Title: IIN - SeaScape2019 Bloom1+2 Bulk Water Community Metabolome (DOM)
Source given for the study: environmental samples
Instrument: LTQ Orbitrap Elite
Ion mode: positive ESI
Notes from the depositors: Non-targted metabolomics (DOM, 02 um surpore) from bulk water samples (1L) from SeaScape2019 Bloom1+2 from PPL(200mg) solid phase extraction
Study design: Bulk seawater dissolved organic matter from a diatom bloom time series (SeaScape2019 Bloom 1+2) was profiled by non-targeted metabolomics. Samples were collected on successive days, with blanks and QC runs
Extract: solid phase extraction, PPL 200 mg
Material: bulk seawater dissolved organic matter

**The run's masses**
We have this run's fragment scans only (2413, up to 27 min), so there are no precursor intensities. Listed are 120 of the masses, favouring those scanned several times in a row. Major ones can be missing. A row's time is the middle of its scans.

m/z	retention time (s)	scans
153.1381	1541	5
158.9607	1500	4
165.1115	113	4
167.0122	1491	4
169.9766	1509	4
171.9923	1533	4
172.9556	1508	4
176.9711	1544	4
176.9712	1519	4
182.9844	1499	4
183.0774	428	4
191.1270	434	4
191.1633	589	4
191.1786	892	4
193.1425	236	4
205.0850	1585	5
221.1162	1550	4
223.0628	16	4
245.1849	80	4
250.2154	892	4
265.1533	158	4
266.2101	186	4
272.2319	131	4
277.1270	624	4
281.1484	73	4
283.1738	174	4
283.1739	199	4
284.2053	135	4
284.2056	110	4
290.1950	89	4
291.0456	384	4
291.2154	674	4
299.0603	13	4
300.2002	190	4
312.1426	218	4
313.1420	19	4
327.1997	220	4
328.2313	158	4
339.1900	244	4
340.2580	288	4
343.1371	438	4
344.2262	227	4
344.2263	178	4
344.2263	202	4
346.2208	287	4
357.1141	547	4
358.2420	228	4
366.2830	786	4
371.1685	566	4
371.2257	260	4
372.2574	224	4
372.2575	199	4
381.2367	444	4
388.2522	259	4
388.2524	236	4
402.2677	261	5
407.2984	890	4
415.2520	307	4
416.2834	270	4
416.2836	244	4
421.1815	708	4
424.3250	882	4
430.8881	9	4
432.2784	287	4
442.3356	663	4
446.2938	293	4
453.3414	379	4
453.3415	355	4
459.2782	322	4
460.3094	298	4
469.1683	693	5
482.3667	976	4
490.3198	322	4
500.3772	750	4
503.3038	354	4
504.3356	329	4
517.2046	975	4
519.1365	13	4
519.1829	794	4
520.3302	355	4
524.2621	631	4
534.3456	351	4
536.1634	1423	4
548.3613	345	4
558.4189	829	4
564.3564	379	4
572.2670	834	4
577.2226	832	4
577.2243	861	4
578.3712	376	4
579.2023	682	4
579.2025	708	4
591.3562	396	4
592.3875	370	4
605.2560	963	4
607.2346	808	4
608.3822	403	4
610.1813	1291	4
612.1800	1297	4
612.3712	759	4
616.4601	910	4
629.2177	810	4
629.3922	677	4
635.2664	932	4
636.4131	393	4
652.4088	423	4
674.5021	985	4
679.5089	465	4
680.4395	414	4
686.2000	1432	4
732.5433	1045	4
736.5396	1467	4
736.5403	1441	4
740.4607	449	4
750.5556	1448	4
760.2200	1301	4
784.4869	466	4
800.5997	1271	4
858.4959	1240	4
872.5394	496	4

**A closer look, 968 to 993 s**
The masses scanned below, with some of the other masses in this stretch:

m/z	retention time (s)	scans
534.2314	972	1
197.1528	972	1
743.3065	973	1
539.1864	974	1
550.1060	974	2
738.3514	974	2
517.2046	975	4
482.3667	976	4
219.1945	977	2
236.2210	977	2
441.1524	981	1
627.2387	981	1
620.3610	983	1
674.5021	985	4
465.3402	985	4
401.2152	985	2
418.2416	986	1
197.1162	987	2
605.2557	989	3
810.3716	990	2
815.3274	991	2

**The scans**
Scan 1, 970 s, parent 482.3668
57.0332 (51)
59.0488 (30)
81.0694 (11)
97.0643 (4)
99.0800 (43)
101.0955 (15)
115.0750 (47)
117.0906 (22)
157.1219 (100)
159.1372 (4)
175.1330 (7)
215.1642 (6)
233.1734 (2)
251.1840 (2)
Likely formula C24H48O8 ([M+NH4]+, ion C24H52NO8+). Likely class: Organooxygen compounds.
Ranked candidates for C24H48O8 [M+NH4]+: 22% C=CCOCC(C)OCC(C)OCC(C)OCC(C)OCC(C)OCC(C)OCC(C)O (in silico) | 78% none of these
Assigned peaks: 215.1642 C12H23O3+ | 175.1330 C9H19O3+ | 159.1372 C9H19O2+ | 157.1219 C9H17O2+ | 117.0906 C6H13O2+ | 115.0750 C6H11O2+ | 101.0955 C6H13O+ | 99.0800 C6H11O+ | 81.0694 C6H9+ | 59.0488 C3H7O+ | 57.0332 C3H5O+

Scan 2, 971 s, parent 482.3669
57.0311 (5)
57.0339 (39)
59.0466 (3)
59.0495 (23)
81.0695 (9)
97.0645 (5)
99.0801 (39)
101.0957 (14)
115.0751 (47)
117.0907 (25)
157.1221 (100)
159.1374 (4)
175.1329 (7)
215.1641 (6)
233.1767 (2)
Likely formula C24H48O8 ([M+NH4]+, ion C24H52NO8+). Likely class: Organooxygen compounds.
Ranked candidates for C24H48O8 [M+NH4]+: 15% C=CCOCC(C)OCC(C)OCC(C)OCC(C)OCC(C)OCC(C)OCC(C)O (in silico) | 6% C=CCOC(C)COC(C)COC(C)COC(C)COC(C)COC(C)COC(C)CO (in silico) | 79% none of these
Assigned peaks: 215.1641 C12H23O3+ | 175.1329 C9H19O3+ | 157.1221 C9H17O2+ | 117.0907 C6H13O2+ | 115.0751 C6H11O2+ | 101.0957 C6H13O+ | 99.0801 C6H11O+ | 97.0645 C6H9O+ | 81.0695 C6H9+ | 59.0495 C3H7O+ | 57.0339 C3H5O+

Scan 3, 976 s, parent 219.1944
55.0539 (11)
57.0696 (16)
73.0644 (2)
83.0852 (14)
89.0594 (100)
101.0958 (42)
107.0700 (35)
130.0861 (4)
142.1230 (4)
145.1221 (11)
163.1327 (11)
Ion formula C12H27O3+; adduct and structure open. Likely class: Organooxygen compounds.
Assigned peaks: 163.1327 C8H19O3+ (loss of C4H8) | 145.1221 C8H17O2+ (loss of C4H10O) | 107.0700 C4H11O3+ | 101.0958 C6H13O+ | 83.0852 C6H11+ | 57.0696 C4H9+ | 55.0539 C4H7+

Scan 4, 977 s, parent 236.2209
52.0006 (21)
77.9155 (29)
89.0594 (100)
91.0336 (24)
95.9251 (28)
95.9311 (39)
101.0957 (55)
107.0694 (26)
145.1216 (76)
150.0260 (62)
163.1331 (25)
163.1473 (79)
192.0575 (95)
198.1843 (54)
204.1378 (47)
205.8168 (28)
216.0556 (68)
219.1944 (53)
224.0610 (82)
Likely formula C12H26O3 ([M+NH4]+, ion C12H30NO3+).

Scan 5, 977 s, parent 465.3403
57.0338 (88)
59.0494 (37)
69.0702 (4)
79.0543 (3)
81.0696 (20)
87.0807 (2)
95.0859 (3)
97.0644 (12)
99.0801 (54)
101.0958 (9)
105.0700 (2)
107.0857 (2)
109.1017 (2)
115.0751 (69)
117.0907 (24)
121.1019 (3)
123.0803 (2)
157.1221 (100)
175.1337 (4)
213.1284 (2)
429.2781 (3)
Ion formula C24H49O8+; adduct and structure open. Likely class: Organooxygen compounds.
Assigned peaks: 157.1221 C9H17O2+ | 117.0907 C6H13O2+ | 115.0751 C6H11O2+ | 101.0958 C6H13O+ | 99.0801 C6H11O+ | 97.0644 C6H9O+ | 81.0696 C6H9+ | 69.0702 C5H9+ | 59.0494 C3H7O+ | 57.0338 C3H5O+

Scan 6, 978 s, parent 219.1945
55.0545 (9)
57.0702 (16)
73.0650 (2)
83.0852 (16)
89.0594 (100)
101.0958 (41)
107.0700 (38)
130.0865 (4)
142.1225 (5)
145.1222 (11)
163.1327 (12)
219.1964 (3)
Appears at about the same time as scan 4, and the two masses fit one molecule, C12H26O3, as [M+NH4]+ there and [M+H]+ here. So this ion is probably C12H27O3+.
Assigned peaks: 219.1964 C12H27O3+ precursor | 163.1327 C8H19O3+ (loss of C4H8) | 145.1222 C8H17O2+ (loss of C4H10O) | 107.0700 C4H11O3+ | 101.0958 C6H13O+ | 83.0852 C6H11+ | 57.0702 C4H9+ | 55.0545 C4H7+

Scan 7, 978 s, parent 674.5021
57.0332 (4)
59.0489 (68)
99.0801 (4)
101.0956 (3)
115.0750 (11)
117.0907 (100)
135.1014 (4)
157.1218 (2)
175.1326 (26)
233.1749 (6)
[M+NH4]+ of C33H68O12: PPG (11), CC(O)COC(C)COC(C)COC(C)COC(C)COC(C)COC(C)COC(C)COC(C)COC(C)COC(C)CO. Likely class: Organooxygen compounds.
Ranked candidates for C33H68O12 [M+NH4]+: 93% PPG (11), CC(O)COC(C)COC(C)COC(C)COC(C)COC(C)COC(C)COC(C)COC(C)COC(C)COC(C)CO | 7% none of these
Assigned peaks: 233.1749 C12H25O4+ | 175.1326 C9H19O3+ | 117.0907 C6H13O2+ | 115.0750 C6H11O2+ | 99.0801 C6H11O+ | 59.0489 C3H7O+ | 57.0332 C3H5O+

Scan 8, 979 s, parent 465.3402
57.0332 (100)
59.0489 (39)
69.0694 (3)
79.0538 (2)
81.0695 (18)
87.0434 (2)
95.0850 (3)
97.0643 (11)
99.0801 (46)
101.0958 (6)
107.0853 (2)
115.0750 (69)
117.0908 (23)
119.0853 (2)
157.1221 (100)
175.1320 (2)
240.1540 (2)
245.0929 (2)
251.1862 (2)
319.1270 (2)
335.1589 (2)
Ion formula C24H49O8+; adduct and structure open. Likely class: Organooxygen compounds.
Assigned peaks: 157.1221 C9H17O2+ | 117.0908 C6H13O2+ | 115.0750 C6H11O2+ | 101.0958 C6H13O+ | 99.0801 C6H11O+ | 97.0643 C6H9O+ | 81.0695 C6H9+ | 59.0489 C3H7O+ | 57.0332 C3H5O+

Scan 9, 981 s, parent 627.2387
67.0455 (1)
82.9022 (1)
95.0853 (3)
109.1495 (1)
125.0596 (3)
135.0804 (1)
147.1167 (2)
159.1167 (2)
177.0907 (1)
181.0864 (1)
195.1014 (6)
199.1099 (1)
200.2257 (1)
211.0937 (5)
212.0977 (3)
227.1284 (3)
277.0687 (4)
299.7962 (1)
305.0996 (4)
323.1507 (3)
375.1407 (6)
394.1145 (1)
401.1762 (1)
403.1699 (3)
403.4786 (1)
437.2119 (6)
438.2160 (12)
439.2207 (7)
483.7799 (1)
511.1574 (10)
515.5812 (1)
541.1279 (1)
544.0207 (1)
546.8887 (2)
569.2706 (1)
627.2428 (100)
Best ion formula, uncertain: C31H40NaO12+.
Assigned peaks: 627.2428 C31H40NaO12+ precursor | 511.1574 C25H28NaO10+ | 437.2119 C21H34NaO8+ | 401.1762 C17H30NaO9+ | 375.1407 C18H24NaO7+ | 305.0996 C14H18NaO6+ | 211.0937 C9H16NaO4+ | 195.1014 C11H15O3+ | 181.0864 C10H13O3+ | 177.0907 C11H13O2+ | 159.1167 C12H15+ | 147.1167 C11H15+ | 135.0804 C9H11O+ | 125.0596 C7H9O2+ | 95.0853 C7H11+

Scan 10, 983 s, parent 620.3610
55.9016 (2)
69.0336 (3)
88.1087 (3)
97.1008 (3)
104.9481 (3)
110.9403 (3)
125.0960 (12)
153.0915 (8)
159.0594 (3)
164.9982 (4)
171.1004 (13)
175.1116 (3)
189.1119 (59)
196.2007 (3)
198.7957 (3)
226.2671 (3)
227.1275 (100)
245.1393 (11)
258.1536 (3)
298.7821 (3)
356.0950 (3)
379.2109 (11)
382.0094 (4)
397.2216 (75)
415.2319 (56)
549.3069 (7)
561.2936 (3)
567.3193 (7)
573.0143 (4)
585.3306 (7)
Best ion formula, uncertain: C30H54NO12+.
Assigned peaks: 415.2319 C21H35O8+ | 397.2216 C21H33O7+ | 227.1275 C12H19O4+ | 189.1119 C9H17O4+ | 171.1004 C9H15O3+ | 153.0915 C9H13O2+ | 125.0960 C8H13O+

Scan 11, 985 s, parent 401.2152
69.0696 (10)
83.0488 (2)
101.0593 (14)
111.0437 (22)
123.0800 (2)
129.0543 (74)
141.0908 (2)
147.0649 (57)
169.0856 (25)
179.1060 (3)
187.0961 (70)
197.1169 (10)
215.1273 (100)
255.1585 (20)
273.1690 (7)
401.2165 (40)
Ion formula C20H33O8+; adduct and structure open.
Assigned peaks: 401.2165 C20H33O8+ precursor | 273.1690 C14H25O5+ | 255.1585 C14H23O4+ | 215.1273 C11H19O4+ | 197.1169 C11H17O3+ | 187.0961 C9H15O4+ | 169.0856 C9H13O3+ | 147.0649 C6H11O4+ | 129.0543 C6H9O3+ | 111.0437 C6H7O2+ | 101.0593 C5H9O2+ | 69.0696 C5H9+

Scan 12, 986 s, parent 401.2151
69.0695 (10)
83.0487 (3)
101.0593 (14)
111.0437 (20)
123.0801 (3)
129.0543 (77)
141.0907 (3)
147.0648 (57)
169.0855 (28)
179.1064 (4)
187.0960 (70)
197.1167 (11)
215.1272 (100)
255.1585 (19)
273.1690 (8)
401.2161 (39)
Ion formula C20H33O8+; adduct and structure open.
Assigned peaks: 401.2161 C20H33O8+ precursor | 273.1690 C14H25O5+ | 255.1585 C14H23O4+ | 215.1272 C11H19O4+ | 197.1167 C11H17O3+ | 187.0960 C9H15O4+ | 169.0855 C9H13O3+ | 147.0648 C6H11O4+ | 129.0543 C6H9O3+ | 111.0437 C6H7O2+ | 101.0593 C5H9O2+ | 69.0695 C5H9+

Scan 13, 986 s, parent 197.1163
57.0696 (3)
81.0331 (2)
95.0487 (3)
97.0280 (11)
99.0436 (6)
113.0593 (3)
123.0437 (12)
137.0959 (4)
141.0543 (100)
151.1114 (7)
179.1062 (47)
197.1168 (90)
Likely formula C11H16O3 ([M+H]+, ion C11H17O3+).
Ranked candidates for C11H16O3 [M+H]+: 7% 5,5-dimethyl-2-(2-oxopropyl)cyclohexane-1,3-dione, CC(=O)CC1C(=O)CC(C)(C)CC1=O | 3% 2-tert-butyl-4,8-dioxatricyclo[4.2.1.03,7]nonan-5-one, CC(C)(C)C1C2CC3C(=O)OC1C3O2 | 90% none of these
Assigned peaks: 197.1168 C11H17O3+ precursor | 179.1062 C11H15O2+ (loss of H2O) | 151.1114 C10H15O+ (loss of CH2O2) | 141.0543 C7H9O3+ (loss of C4H8) | 137.0959 C9H13O+ (loss of C2H4O2) | 123.0437 C7H7O2+ (loss of C4H10O) | 99.0436 C5H7O2+ (loss of C6H10O) | 97.0280 C5H5O2+

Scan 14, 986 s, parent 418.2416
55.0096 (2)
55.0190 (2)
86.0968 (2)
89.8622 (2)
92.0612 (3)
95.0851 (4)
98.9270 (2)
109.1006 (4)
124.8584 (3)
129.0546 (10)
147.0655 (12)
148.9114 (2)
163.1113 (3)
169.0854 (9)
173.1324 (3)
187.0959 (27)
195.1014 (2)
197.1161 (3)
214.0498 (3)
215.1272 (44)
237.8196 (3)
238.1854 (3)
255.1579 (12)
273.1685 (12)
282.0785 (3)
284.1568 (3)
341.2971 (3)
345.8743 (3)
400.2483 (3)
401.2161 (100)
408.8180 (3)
Likely formula C20H32O8 ([M+NH4]+, ion C20H36NO8+).
Assigned peaks: 401.2161 C20H33O8+ (loss of NH3) | 273.1685 C14H25O5+ | 255.1579 C14H23O4+ | 215.1272 C11H19O4+ | 187.0959 C9H15O4+ | 169.0854 C9H13O3+ | 147.0655 C6H11O4+ | 129.0546 C6H9O3+ | 95.0851 C7H11+

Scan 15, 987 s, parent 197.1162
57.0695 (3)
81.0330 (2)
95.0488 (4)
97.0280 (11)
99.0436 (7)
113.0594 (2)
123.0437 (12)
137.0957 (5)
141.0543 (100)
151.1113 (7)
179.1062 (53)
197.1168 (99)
Likely formula C11H16O3 ([M+H]+, ion C11H17O3+).
Ranked candidates for C11H16O3 [M+H]+: 7% 5,5-dimethyl-2-(2-oxopropyl)cyclohexane-1,3-dione, CC(=O)CC1C(=O)CC(C)(C)CC1=O | 3% 2-tert-butyl-4,8-dioxatricyclo[4.2.1.03,7]nonan-5-one, CC(C)(C)C1C2CC3C(=O)OC1C3O2 | 90% none of these
Assigned peaks: 197.1168 C11H17O3+ precursor | 179.1062 C11H15O2+ (loss of H2O) | 151.1113 C10H15O+ (loss of CH2O2) | 141.0543 C7H9O3+ (loss of C4H8) | 137.0957 C9H13O+ (loss of C2H4O2) | 123.0437 C7H7O2+ (loss of C4H10O) | 99.0436 C5H7O2+ (loss of C6H10O) | 97.0280 C5H5O2+

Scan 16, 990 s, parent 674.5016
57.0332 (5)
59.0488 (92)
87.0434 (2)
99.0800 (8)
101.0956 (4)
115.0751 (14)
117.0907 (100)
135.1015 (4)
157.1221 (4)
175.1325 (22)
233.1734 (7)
[M+NH4]+ of C33H68O12: PPG (11), CC(O)COC(C)COC(C)COC(C)COC(C)COC(C)COC(C)COC(C)COC(C)COC(C)COC(C)CO. Likely class: Organooxygen compounds.
Ranked candidates for C33H68O12 [M+NH4]+: 93% PPG (11), CC(O)COC(C)COC(C)COC(C)COC(C)COC(C)COC(C)COC(C)COC(C)COC(C)COC(C)CO | 7% none of these
Assigned peaks: 233.1734 C12H25O4+ | 175.1325 C9H19O3+ | 135.1015 C6H15O3+ | 117.0907 C6H13O2+ | 115.0751 C6H11O2+ | 99.0800 C6H11O+ | 59.0488 C3H7O+ | 57.0332 C3H5O+

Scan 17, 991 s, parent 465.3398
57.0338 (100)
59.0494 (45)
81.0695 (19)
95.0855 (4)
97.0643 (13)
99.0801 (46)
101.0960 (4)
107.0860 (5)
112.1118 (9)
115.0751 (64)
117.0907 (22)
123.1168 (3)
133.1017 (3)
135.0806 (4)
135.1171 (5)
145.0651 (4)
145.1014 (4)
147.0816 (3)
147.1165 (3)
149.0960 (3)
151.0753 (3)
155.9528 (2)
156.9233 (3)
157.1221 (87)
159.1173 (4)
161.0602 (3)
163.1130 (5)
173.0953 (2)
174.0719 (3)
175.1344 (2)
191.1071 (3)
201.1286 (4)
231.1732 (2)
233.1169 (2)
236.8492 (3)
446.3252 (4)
Likely formula C24H48O8 ([M+H]+, ion C24H49O8+). Likely class: Organooxygen compounds.
Ranked candidates: 16% C=CCOCC(C)OCC(C)OCC(C)OCC(C)OCC(C)OCC(C)OCC(C)O as [M+H]+ (in silico) | 10% PPG (8), CC(O)COC(C)COC(C)COC(C)COC(C)COC(C)COC(C)COC(C)CO as [M+H-H2O]+ | 74% none of these
Assigned peaks: 157.1221 C9H17O2+ | 135.1171 C10H15+ | 117.0907 C6H13O2+ | 115.0751 C6H11O2+ | 107.0860 C8H11+ | 101.0960 C6H13O+ | 99.0801 C6H11O+ | 97.0643 C6H9O+ | 95.0855 C7H11+ | 81.0695 C6H9+ | 59.0494 C3H7O+ | 57.0338 C3H5O+

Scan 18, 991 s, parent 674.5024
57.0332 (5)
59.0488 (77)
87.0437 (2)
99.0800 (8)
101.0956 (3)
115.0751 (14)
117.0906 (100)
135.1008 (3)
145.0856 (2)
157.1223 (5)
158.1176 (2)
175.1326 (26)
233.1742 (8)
[M+NH4]+ of C33H68O12: PPG (11), CC(O)COC(C)COC(C)COC(C)COC(C)COC(C)COC(C)COC(C)COC(C)COC(C)COC(C)CO. Likely class: Organooxygen compounds.
Ranked candidates for C33H68O12 [M+NH4]+: 93% PPG (11), CC(O)COC(C)COC(C)COC(C)COC(C)COC(C)COC(C)COC(C)COC(C)COC(C)COC(C)CO | 7% none of these
Assigned peaks: 233.1742 C12H25O4+ | 175.1326 C9H19O3+ | 157.1223 C9H17O2+ | 117.0906 C6H13O2+ | 115.0751 C6H11O2+ | 99.0800 C6H11O+ | 59.0488 C3H7O+ | 57.0332 C3H5O+

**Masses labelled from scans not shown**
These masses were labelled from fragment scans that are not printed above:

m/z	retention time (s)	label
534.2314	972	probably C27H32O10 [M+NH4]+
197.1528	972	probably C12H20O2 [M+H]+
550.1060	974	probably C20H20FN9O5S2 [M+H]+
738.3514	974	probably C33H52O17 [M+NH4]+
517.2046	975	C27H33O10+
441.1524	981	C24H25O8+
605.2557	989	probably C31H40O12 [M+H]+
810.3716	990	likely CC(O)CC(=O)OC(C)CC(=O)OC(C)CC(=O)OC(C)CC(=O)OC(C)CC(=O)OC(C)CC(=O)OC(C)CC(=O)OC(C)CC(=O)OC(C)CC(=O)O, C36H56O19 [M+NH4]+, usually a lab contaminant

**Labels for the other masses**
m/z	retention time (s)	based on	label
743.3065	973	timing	probably [M+Na]+ of the molecule that gives 738.3514 (C33H52O17)
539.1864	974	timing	probably [M+Na]+ of the molecule that gives 534.2314 (C27H32O10)
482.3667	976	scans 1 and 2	probably C24H48O8 [M+NH4]+
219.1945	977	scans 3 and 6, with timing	probably [M+H]+ of the molecule that gives 236.2210 (C12H26O3)
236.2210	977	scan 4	probably C12H26O3 [M+NH4]+
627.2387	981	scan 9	tentatively C31H40NaO12+
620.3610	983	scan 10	tentatively C30H54NO12+
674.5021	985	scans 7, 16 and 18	PPG (11), C33H68O12 [M+NH4]+, usually a lab contaminant
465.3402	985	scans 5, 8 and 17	probably C24H48O8 [M+H]+
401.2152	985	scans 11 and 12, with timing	probably [M+H]+ of the molecule that gives 418.2416 (C20H32O8)
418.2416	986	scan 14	probably C20H32O8 [M+NH4]+
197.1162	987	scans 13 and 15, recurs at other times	probably C11H16O3 [M+H]+ (perhaps background, or a peak's tail)
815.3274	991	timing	probably [M+Na]+ of the molecule that gives 810.3716 (C36H56O19), usually a lab contaminant

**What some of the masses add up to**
- At 972 s, 2 masses probably come from one molecule, C27H32O10: 534.2314 [M+NH4]+ and 539.1864 [M+Na]+.
- At 974 s, 2 masses probably come from one molecule, C33H52O17: 738.3514 [M+NH4]+ and 743.3065 [M+Na]+.
- At 977 s, 2 masses probably come from one molecule, C12H26O3: 236.2210 [M+NH4]+ and 219.1945 [M+H]+.
- At 986 s, 2 masses probably come from one molecule, C20H32O8: 418.2416 [M+NH4]+ and 401.2152 [M+H]+.
- At 990 s, 2 masses probably come from one molecule, likely CC(O)CC(=O)OC(C)CC(=O)OC(C)CC(=O)OC(C)CC(=O)OC(C)CC(=O)OC(C)CC(=O)OC(C)CC(=O)OC(C)CC(=O)OC(C)CC(=O)O (C36H56O19), usually a lab contaminant: 810.3716 [M+NH4]+ and 815.3274 [M+Na]+.